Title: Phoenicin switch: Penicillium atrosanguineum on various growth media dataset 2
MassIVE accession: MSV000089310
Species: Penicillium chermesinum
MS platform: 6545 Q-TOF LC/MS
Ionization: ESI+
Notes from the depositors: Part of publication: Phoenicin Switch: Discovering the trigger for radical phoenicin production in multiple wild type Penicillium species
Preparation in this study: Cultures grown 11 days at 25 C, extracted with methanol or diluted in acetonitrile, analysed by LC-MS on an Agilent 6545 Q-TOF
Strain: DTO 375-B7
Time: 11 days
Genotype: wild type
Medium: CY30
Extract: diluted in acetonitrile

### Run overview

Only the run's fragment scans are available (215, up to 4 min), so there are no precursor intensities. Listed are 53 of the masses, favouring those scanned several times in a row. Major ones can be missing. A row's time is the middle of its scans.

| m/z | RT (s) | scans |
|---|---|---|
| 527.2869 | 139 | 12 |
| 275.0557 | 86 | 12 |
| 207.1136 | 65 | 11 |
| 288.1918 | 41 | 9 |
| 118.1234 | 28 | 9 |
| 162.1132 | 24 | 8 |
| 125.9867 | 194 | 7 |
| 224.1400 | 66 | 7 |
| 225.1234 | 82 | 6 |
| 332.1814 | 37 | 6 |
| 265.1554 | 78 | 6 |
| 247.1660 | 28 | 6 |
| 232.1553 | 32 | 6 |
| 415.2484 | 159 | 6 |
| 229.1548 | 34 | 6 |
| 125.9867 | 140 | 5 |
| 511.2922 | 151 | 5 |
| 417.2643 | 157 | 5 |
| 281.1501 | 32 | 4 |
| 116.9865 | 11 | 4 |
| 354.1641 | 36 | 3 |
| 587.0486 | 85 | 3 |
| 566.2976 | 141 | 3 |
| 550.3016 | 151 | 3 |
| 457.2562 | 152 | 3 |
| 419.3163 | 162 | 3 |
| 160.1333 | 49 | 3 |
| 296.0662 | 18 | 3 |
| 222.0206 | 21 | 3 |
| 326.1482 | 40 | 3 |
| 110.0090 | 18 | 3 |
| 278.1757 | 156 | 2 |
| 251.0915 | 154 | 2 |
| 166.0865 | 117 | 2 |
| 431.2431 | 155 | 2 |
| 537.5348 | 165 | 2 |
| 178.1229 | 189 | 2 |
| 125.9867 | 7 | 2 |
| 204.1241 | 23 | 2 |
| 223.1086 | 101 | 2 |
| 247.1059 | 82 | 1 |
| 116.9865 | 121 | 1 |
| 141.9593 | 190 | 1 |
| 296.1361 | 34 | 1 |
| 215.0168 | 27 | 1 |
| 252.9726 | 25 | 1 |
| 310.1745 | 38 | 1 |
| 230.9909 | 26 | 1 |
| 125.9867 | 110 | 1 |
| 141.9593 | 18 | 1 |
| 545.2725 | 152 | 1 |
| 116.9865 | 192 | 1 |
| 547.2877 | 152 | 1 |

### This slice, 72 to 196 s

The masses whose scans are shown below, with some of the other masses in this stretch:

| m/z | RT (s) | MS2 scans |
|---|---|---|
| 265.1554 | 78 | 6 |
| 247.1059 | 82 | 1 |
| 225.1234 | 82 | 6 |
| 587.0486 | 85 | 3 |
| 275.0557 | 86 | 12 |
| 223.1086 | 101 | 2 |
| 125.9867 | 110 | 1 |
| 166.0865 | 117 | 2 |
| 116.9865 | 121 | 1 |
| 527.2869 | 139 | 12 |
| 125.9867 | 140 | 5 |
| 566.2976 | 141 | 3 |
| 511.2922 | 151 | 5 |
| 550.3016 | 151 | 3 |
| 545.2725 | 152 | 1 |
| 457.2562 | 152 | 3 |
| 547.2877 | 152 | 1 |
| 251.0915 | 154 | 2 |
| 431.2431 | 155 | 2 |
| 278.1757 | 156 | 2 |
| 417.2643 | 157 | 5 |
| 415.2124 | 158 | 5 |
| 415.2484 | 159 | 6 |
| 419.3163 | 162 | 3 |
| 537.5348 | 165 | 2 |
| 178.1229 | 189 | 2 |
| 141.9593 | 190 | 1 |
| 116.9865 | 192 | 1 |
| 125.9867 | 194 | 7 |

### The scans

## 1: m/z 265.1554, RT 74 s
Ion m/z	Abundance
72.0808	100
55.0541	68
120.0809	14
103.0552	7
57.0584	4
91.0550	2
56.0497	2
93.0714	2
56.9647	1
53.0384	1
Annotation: Putatively Valylphenylalanine (C14H20N2O3, [M+H]+): CC(C)C(N)C(=O)NC(Cc1ccccc1)C(=O)O.
Peak assignments:
53.0384: C4H5+
55.0541: C4H7+
56.0497: C3H6N+
72.0808: C4H10N+ valine immonium
93.0714: C7H9+ (*Cc1ccccc1)
103.0552: C8H7+
120.0809: C8H10N+ phenylalanine immonium

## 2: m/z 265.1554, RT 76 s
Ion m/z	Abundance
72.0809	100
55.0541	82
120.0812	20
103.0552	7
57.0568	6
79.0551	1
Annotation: Ion formula probably C11H25N2O3S+.
Peak assignments:
55.0541: C4H7+
72.0809: C4H10N+
103.0552: C8H7+
120.0812: C8H10N+

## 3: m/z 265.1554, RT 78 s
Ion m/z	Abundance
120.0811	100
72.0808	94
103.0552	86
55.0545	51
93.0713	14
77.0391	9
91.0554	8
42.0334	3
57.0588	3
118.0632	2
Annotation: C14H20N2O3, seen as [M+H]+. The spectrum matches Valylphenylalanine, CC(C)C(N)C(=O)NC(Cc1ccccc1)C(=O)O (MSI level 2).
Peak assignments:
55.0545: C4H7+
72.0808: C4H10N+ valine immonium
77.0391: C6H5+ phenyl
91.0554: C7H7+ benzyl/tropylium
93.0713: C7H9+ (*Cc1ccccc1)
103.0552: C8H7+
120.0811: C8H10N+ phenylalanine immonium

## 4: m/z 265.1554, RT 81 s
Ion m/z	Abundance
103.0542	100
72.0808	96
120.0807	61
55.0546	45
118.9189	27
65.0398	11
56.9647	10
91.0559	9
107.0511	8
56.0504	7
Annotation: Tentative: Valylphenylalanine (C14H20N2O3, [M+H]+), CC(C)C(N)C(=O)NC(Cc1ccccc1)C(=O)O, or a close isomer.
Peak assignments:
55.0546: C4H7+
72.0808: C4H10N+
91.0559: C7H7+
103.0542: C8H7+
120.0807: C8H10N+

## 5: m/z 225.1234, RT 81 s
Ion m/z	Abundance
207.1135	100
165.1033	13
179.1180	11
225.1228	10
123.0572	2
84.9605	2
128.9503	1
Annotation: Likely formula C11H16N2O3 ([M+H]+, ion C11H17N2O3+).
Peak assignments:
165.1033: C9H13N2O+ (loss of C2H4O2)
179.1180: C10H15N2O+ (loss of CH2O2)
207.1135: C11H15N2O2+ (loss of H2O)
225.1228: precursor

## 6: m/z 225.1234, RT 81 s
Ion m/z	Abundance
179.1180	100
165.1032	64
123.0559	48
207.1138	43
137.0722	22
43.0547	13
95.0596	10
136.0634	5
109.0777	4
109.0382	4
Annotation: Likely formula C11H16N2O3 ([M+H]+, ion C11H17N2O3+).
Peak assignments:
43.0547: C3H7+
95.0596: C5H7N2+
123.0559: C6H7N2O+
137.0722: C7H9N2O+ (loss of C4H8O2)
165.1032: C9H13N2O+ (loss of C2H4O2)
179.1180: C10H15N2O+ (loss of CH2O2)
207.1138: C11H15N2O2+ (loss of H2O)
Structure candidates for C11H16N2O3 [M+H]+, most likely first:
CC(C)Cc1cnc(CCC(=O)O)c(=O)[nH]1 (in silico) 0.16
CC(C)Cc1ncc(CCC(=O)O)c(=O)[nH]1 0.06
CC(C)Cc1ncc(CCC(=O)O)nc1O (in silico) 0.03
none of these 0.75

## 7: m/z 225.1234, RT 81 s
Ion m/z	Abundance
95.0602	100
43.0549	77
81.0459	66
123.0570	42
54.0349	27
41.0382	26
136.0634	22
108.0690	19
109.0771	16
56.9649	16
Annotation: Ion formula probably C11H17N2O3+.
Peak assignments:
41.0382: C3H5+
43.0549: C3H7+
54.0349: C3H4N+
81.0459: C4H5N2+
95.0602: C5H7N2+
109.0771: C6H9N2+

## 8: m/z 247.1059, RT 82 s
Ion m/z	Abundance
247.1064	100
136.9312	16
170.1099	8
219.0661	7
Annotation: Elutes with scan 5, and together they fit one molecule, C11H16N2O3, as [M+H]+ there and [M+Na]+ here. So this ion is probably C11H16N2NaO3+.

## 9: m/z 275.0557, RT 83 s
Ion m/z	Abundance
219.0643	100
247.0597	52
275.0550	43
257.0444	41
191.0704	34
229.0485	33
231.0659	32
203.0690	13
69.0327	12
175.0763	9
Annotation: Ion formula probably C14H11O6+.
Peak assignments:
69.0327: C4H5O+
175.0763: C11H11O2+ (loss of C3O4)
191.0704: C11H11O3+ (loss of C3O3)
203.0690: C12H11O3+ (loss of C2O3)
219.0643: C12H11O4+ (loss of C2O2)
229.0485: C13H9O4+ (loss of CH2O2)
231.0659: C13H11O4+ (loss of CO2)
247.0597: C13H11O5+ (loss of CO)
257.0444: C14H9O5+ (loss of H2O)
275.0550: precursor

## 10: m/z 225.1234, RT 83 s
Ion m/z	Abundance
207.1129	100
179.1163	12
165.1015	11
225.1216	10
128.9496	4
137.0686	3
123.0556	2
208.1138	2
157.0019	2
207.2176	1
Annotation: Likely formula C11H16N2O3 ([M+H]+, ion C11H17N2O3+).
Peak assignments:
165.1015: C9H13N2O+ (loss of C2H4O2)
179.1163: C10H15N2O+ (loss of CH2O2)
207.1129: C11H15N2O2+ (loss of H2O)
225.1216: precursor

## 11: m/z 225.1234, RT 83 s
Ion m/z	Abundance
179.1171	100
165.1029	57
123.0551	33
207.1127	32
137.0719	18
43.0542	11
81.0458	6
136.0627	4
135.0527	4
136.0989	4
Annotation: Likely formula C11H16N2O3 ([M+H]+, ion C11H17N2O3+).
Peak assignments:
43.0542: C3H7+
81.0458: C4H5N2+
123.0551: C6H7N2O+
137.0719: C7H9N2O+ (loss of C4H8O2)
165.1029: C9H13N2O+ (loss of C2H4O2)
179.1171: C10H15N2O+ (loss of CH2O2)
207.1127: C11H15N2O2+ (loss of H2O)
Structure candidates for C11H16N2O3 [M+H]+, most likely first:
CC(C)Cc1cnc(CCC(=O)O)c(=O)[nH]1 (in silico) 0.07
CC(C)Cc1ncc(CCC(=O)O)[nH]c1=O (in silico) 0.05
none of these 0.88

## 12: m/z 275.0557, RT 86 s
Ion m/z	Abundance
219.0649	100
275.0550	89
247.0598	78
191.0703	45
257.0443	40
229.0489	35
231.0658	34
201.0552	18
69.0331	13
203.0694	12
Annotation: Ion formula probably C14H11O6+.
Peak assignments:
69.0331: C4H5O+
191.0703: C11H11O3+ (loss of C3O3)
201.0552: C12H9O3+ (loss of C2H2O3)
203.0694: C12H11O3+ (loss of C2O3)
219.0649: C12H11O4+ (loss of C2O2)
229.0489: C13H9O4+ (loss of CH2O2)
231.0658: C13H11O4+ (loss of CO2)
247.0598: C13H11O5+ (loss of CO)
257.0443: C14H9O5+ (loss of H2O)
275.0550: precursor

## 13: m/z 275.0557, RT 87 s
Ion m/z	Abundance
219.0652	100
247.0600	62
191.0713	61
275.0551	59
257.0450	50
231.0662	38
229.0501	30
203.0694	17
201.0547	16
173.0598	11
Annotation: Ion formula probably C14H11O6+.
Peak assignments:
173.0598: C11H9O2+
191.0713: C11H11O3+ (loss of C3O3)
201.0547: C12H9O3+ (loss of C2H2O3)
203.0694: C12H11O3+ (loss of C2O3)
219.0652: C12H11O4+ (loss of C2O2)
229.0501: C13H9O4+ (loss of CH2O2)
231.0662: C13H11O4+ (loss of CO2)
247.0600: C13H11O5+ (loss of CO)
257.0450: C14H9O5+ (loss of H2O)
275.0551: precursor

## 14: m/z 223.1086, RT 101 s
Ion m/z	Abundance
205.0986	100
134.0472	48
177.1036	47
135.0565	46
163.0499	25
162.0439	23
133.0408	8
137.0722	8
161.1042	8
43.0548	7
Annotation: Likely formula C11H14N2O3 ([M+H]+, ion C11H15N2O3+).
Peak assignments:
43.0548: C3H7+
133.0408: C7H5N2O+ (loss of C4H10O2)
135.0565: C7H7N2O+ (loss of C4H8O2)
137.0722: C7H9N2O+ (loss of C4H6O2)
163.0499: C8H7N2O2+ (loss of C3H8O)
177.1036: C10H13N2O+ (loss of CH2O2)
205.0986: C11H13N2O2+ (loss of H2O)

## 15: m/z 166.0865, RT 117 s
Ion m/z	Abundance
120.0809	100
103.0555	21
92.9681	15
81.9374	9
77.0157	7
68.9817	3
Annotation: Likely formula C9H11NO2 ([M+H]+, ion C9H12NO2+).
Peak assignments:
103.0555: C8H7+ (loss of CH5NO2)
120.0809: C8H10N+ (loss of CH2O2)
Structure candidates for C9H11NO2 [M+H]+, most likely first:
Phenylalanine, NC(Cc1ccccc1)C(=O)O 0.46
Atrolactamide, CC(O)(C(N)=O)c1ccccc1 0.03
none of these 0.51

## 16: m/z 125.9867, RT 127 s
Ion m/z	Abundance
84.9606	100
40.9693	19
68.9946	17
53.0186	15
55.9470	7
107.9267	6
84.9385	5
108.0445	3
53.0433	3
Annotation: Likely inorganic or metal-containing ion. This scan alone may not settle the call.

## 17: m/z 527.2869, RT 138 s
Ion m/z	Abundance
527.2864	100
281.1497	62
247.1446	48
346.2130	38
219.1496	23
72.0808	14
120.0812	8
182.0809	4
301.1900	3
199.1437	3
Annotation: [M+H]+ of C28H38N4O6; probably Bilaid B, CC(C)C(NC(=O)C(N)Cc1ccccc1)C(=O)NC(C(=O)NC(Cc1ccc(O)cc1)C(=O)O)C(C)C or a near isomer.
Peak assignments:
72.0808: C4H10N+
120.0812: C8H10N+
182.0809: C9H12NO3+
199.1437: C10H19N2O2+
219.1496: C13H19N2O+
301.1900: C18H25N2O2+
527.2864: precursor

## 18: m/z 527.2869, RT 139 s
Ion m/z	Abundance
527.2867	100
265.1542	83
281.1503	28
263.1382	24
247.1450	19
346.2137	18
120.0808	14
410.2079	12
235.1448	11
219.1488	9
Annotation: Likely formula C28H38N4O6 ([M+H]+, ion C28H39N4O6+).
Peak assignments:
120.0808: C8H10N+
219.1488: C13H19N2O+
263.1382: C14H19N2O3+
265.1542: C14H21N2O3+
410.2079: C23H28N3O4+
527.2867: precursor
Structure candidates for C28H38N4O6 [M+H]+, most likely first:
CC(C)C(N)C(=O)NC(Cc1ccc(O)cc1)C(=O)NC(Cc1ccccc1)C(=O)NC(C(=O)O)C(C)C (in silico) 0.18
none of these 0.82

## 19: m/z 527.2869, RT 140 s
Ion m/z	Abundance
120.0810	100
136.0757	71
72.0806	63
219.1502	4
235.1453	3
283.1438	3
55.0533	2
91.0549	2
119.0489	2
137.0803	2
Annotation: The ion is C28H39N4O6+.
Peak assignments:
72.0806: C4H10N+
120.0810: C8H10N+
136.0757: C8H10NO+

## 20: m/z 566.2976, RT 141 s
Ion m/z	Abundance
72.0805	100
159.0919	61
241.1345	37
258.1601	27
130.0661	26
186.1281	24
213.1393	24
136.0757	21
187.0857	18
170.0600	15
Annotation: [M+H]+ of C30H39N5O6; a weak lead is Psegynamide C, CC(C)C(NC(=O)C(N)Cc1c[nH]c2ccccc12)C(=O)NC(C(=O)NC(Cc1ccc(O)cc1)C(=O)O)C(C)C or something close to it.
Peak assignments:
72.0805: C4H10N+
130.0661: C9H8N+
136.0757: C8H10NO+
159.0919: C10H11N2+
170.0600: C11H8NO+
186.1281: C13H16N+
187.0857: C11H11N2O+
213.1393: C14H17N2+
241.1345: C15H17N2O+
258.1601: C15H20N3O+

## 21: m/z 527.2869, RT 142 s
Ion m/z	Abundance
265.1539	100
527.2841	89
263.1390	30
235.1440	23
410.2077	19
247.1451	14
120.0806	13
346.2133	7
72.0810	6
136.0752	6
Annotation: Likely formula C28H38N4O6 ([M+H]+, ion C28H39N4O6+).
Peak assignments:
72.0810: C4H10N+
120.0806: C8H10N+
136.0752: C8H10NO+
235.1440: C13H19N2O2+
263.1390: C14H19N2O3+
265.1539: C14H21N2O3+
410.2077: C23H28N3O4+
527.2841: precursor
Structure candidates for C28H38N4O6 [M+H]+, most likely first:
CC(C)C(N)C(=O)NC(Cc1ccc(O)cc1)C(=O)NC(Cc1ccccc1)C(=O)NC(C(=O)O)C(C)C (in silico) 0.18
none of these 0.82

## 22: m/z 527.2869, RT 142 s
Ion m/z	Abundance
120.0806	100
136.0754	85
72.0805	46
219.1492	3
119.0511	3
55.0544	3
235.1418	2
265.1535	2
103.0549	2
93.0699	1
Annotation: The ion is C28H39N4O6+.
Peak assignments:
72.0805: C4H10N+
120.0806: C8H10N+
136.0754: C8H10NO+

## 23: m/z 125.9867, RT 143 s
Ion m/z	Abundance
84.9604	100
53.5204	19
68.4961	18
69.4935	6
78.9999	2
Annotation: Likely inorganic or metal-containing ion. This scan alone may not settle the call.

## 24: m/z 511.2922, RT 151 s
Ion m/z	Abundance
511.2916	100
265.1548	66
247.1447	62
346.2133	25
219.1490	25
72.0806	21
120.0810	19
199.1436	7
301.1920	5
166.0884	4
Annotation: Likely formula C28H38N4O5 ([M+H]+, ion C28H39N4O5+).
Peak assignments:
72.0806: C4H10N+
120.0810: C8H10N+
199.1436: C10H19N2O2+
219.1490: C13H19N2O+
265.1548: C14H21N2O3+
511.2916: precursor
Structure candidates for C28H38N4O5 [M+H]+, most likely first:
Bilaid A, CC(C)C(NC(=O)C(N)Cc1ccccc1)C(=O)NC(C(=O)NC(Cc1ccccc1)C(=O)O)C(C)C 0.44
CC(C)C(N)C(=O)NC(Cc1ccccc1)C(=O)NC(C(=O)NC(Cc1ccccc1)C(=O)O)C(C)C (in silico) 0.03
none of these 0.53

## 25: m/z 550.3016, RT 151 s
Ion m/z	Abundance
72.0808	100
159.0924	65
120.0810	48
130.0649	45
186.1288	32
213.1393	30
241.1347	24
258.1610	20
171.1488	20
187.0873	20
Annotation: [M+H]+ of C30H39N5O5; a weak lead is Psegynamide A, CC(C)C(NC(=O)C(N)Cc1c[nH]c2ccccc12)C(=O)NC(C(=O)NC(Cc1ccccc1)C(=O)O)C(C)C or something close to it.
Peak assignments:
72.0808: C4H10N+
120.0810: C8H10N+
130.0649: C9H8N+
159.0924: C10H11N2+
171.1488: C9H19N2O+
186.1288: C13H16N+
187.0873: C11H11N2O+
213.1393: C14H17N2+
241.1347: C15H17N2O+
258.1610: C15H20N3O+

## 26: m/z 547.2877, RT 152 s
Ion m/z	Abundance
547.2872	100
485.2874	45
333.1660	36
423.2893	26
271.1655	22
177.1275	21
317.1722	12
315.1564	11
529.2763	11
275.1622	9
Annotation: [M+Na]+ of C28H44O9; a weak lead is CC=C(C)CC(C=C(C)C(O)C(C)C=C(C)C(O)C(C)C=CC(O)CC=CC(O)C(O)C(=O)O)C(=O)O or something close to it.
Peak assignments:
177.1275: C12H17O+
423.2893: C26H40NaO3+
485.2874: C27H42NaO6+ (loss of CH2O3)
529.2763: C28H42NaO8+ (loss of H2O)
547.2872: precursor
Structure candidates for C28H44O9 [M+Na]+, most likely first:
CC=C(C)CC(C=C(C)C(O)C(C)C=C(C)C(O)C(C)C=CC(O)CC=CC(O)C(O)C(=O)O)C(=O)O 0.34
none of these 0.66

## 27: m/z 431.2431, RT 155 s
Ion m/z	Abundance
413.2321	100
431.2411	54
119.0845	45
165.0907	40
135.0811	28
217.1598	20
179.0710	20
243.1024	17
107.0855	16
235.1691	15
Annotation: Ion formula probably C25H35O6+.
Peak assignments:
107.0855: C8H11+
119.0845: C9H11+
135.0811: C9H11O+
165.0907: C10H13O2+
179.0710: C10H11O3+
217.1598: C15H21O+
235.1691: C15H23O2+
243.1024: C15H15O3+
413.2321: C25H33O5+ (loss of H2O)
431.2411: precursor

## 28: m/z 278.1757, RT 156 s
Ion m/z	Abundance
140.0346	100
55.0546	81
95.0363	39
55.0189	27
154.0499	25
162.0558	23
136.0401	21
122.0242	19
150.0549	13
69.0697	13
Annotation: Ion formula probably C16H24NO3+.
Peak assignments:
55.0189: C3H3O+
55.0546: C4H7+
69.0697: C5H9+
122.0242: C6H4NO2+
136.0401: C7H6NO2+
140.0346: C6H6NO3+
150.0549: C8H8NO2+
154.0499: C7H8NO3+
162.0558: C9H8NO2+
Structure candidates for C16H23NO3 [M+H]+, most likely first:
Cordypyridone B, C=CC1(C)CC(C)CC(C)C1c1c(O)ccn(O)c1=O 0.10
CC1CC(C)C2c3c(ccn(O)c3=O)OC(C)C2(C)C1 0.10
Hypocrellutin A, CC1CC(C)C2c3c(ccn(O)c3=O)OC(C)(C1)C2C 0.04
C=CCC1CC(C)CC(C)C1c1c(O)ccn(O)c1=O 0.03
none of these 0.73

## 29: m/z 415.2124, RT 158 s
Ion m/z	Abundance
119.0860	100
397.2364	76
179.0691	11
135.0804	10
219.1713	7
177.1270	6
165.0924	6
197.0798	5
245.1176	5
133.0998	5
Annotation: Ion formula probably C24H31O6+. This scan alone may not settle the call.
Peak assignments:
119.0860: C9H11+
133.0998: C10H13+
135.0804: C9H11O+
165.0924: C10H13O2+
177.1270: C12H17O+
179.0691: C10H11O3+
197.0798: C10H13O4+
219.1713: C15H23O+
245.1176: C15H17O3+

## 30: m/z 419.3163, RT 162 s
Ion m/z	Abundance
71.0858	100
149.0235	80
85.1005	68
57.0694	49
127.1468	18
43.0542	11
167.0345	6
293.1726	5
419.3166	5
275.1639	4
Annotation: [M+H]+ of C26H42O4; probably Diisononyl phthalate, CC(C)CCCCCCOC(=O)c1ccccc1C(=O)OCCCCCCC(C)C or a near isomer. This scan alone may not settle the call.
Peak assignments:
43.0542: C3H7+
57.0694: C4H9+
71.0858: C5H11+
85.1005: C6H13+
127.1468: C9H19+
149.0235: C8H5O3+
167.0345: C8H7O4+
275.1639: C17H23O3+
293.1726: C17H25O4+
419.3166: precursor

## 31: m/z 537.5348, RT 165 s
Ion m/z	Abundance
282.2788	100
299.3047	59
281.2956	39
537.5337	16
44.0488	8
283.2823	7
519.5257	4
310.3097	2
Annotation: [M+H]+ of C34H68N2O2; a weak lead is N-[2-(hexadecanoylamino)ethyl]hexadecanamide, CCCCCCCCCCCCCCCC(=O)NCCNC(=O)CCCCCCCCCCCCCCC or something close to it.
Peak assignments:
44.0488: C2H6N+
281.2956: C18H37N2+
282.2788: C18H36NO+
299.3047: C18H39N2O+
537.5337: precursor

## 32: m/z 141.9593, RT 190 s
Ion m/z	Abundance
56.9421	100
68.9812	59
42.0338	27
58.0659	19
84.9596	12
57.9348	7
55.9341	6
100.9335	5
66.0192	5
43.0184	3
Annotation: Likely inorganic or metal-containing ion.

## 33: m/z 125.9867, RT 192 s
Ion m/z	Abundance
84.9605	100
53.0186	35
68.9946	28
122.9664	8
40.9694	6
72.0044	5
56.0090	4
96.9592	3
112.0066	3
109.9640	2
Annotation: Likely inorganic or metal-containing ion. This scan alone may not settle the call.

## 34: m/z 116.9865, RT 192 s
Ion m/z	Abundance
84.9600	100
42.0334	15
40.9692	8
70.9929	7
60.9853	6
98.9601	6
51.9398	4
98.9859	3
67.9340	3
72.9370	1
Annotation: Likely inorganic or metal-containing ion.

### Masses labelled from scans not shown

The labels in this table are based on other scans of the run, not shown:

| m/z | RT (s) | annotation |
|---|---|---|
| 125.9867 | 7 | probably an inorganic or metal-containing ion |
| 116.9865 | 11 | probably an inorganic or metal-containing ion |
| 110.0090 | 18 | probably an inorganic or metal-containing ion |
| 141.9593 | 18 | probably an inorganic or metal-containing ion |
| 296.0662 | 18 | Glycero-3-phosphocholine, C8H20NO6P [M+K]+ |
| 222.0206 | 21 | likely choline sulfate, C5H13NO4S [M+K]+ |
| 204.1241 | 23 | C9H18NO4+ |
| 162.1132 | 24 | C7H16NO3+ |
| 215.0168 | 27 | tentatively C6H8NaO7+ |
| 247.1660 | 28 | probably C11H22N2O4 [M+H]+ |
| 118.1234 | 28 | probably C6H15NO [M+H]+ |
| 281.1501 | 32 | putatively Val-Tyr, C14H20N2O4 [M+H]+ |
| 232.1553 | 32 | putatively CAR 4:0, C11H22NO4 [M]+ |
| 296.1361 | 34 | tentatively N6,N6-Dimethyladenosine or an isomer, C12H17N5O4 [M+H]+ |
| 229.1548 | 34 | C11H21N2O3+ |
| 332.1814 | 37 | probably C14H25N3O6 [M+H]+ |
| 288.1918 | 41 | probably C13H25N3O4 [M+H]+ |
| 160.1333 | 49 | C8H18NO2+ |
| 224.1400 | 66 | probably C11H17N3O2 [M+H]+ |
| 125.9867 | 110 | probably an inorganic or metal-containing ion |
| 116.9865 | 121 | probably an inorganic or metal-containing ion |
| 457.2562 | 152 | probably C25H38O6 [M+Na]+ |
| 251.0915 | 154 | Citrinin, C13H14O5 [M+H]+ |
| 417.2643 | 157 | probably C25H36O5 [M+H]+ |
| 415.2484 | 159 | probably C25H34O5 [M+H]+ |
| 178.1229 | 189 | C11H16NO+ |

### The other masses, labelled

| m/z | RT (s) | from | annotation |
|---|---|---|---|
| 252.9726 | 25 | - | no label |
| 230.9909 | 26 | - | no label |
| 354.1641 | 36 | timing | probably [M+Na]+ of the molecule that gives 332.1814 (C14H25N3O6) |
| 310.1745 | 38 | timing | probably [M+Na]+ of the molecule that gives 288.1918 (C13H25N3O4) |
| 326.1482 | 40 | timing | probably [M+K]+ of the molecule that gives 288.1918 (C13H25N3O4) |
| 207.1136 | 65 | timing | probably [M+H-NH3]+ of the molecule that gives 224.1400 (C11H17N3O2) |
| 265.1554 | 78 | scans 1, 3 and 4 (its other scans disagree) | putatively Valylphenylalanine, C14H20N2O3 [M+H]+ |
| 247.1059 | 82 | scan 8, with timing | probably [M+Na]+ of the molecule that gives 225.1234 (C11H16N2O3) |
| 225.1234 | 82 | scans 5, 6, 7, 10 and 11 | probably C11H16N2O3 [M+H]+ |
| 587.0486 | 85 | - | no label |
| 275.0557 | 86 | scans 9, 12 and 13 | tentatively C14H11O6+ |
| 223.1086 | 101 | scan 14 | probably C11H14N2O3 [M+H]+ |
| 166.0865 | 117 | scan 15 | probably C9H11NO2 [M+H]+ |
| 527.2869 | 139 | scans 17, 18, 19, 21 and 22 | likely Bilaid B or an isomer, C28H38N4O6 [M+H]+ |
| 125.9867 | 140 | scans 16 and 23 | probably an inorganic or metal-containing ion |
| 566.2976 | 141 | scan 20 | tentatively Psegynamide C or an isomer, C30H39N5O6 [M+H]+ |
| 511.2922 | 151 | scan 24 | probably C28H38N4O5 [M+H]+ |
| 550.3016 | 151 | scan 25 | tentatively Psegynamide A or an isomer, C30H39N5O5 [M+H]+ |
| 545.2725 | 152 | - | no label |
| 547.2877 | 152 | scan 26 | tentatively CC=C(C)CC(C=C(C)C(O)C(C)C=C(C)C(O)C(C)C=CC(O)CC=CC(O)C(O)C(=O)O)C(=O)O or an isomer, C28H44O9 [M+Na]+ |
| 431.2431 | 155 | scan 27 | tentatively C25H35O6+ |
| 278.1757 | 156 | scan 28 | tentatively C16H24NO3+ |
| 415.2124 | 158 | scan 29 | tentatively C24H31O6+ |
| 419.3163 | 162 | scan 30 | likely Diisononyl phthalate or an isomer, C26H42O4 [M+H]+, usually a lab contaminant |
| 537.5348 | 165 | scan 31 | tentatively N-[2-(hexadecanoylamino)ethyl]hexadecanamide or an isomer, C34H68N2O2 [M+H]+, usually a lab contaminant |
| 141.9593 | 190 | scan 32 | probably an inorganic or metal-containing ion |
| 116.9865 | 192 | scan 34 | probably an inorganic or metal-containing ion |
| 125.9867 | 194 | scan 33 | probably an inorganic or metal-containing ion |

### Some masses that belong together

- At 37 s, 2 masses probably come from one molecule, C14H25N3O6: 332.1814 [M+H]+ and 354.1641 [M+Na]+.
- At 41 s, 3 masses probably come from one molecule, C13H25N3O4: 288.1918 [M+H]+, 310.1745 [M+Na]+ and 326.1482 [M+K]+.
- At 66 s, 2 masses probably come from one molecule, C11H17N3O2: 224.1400 [M+H]+ and 207.1136 [M+H-NH3]+.
- At 82 s, 2 masses probably come from one molecule, C11H16N2O3: 225.1234 [M+H]+ and 247.1059 [M+Na]+.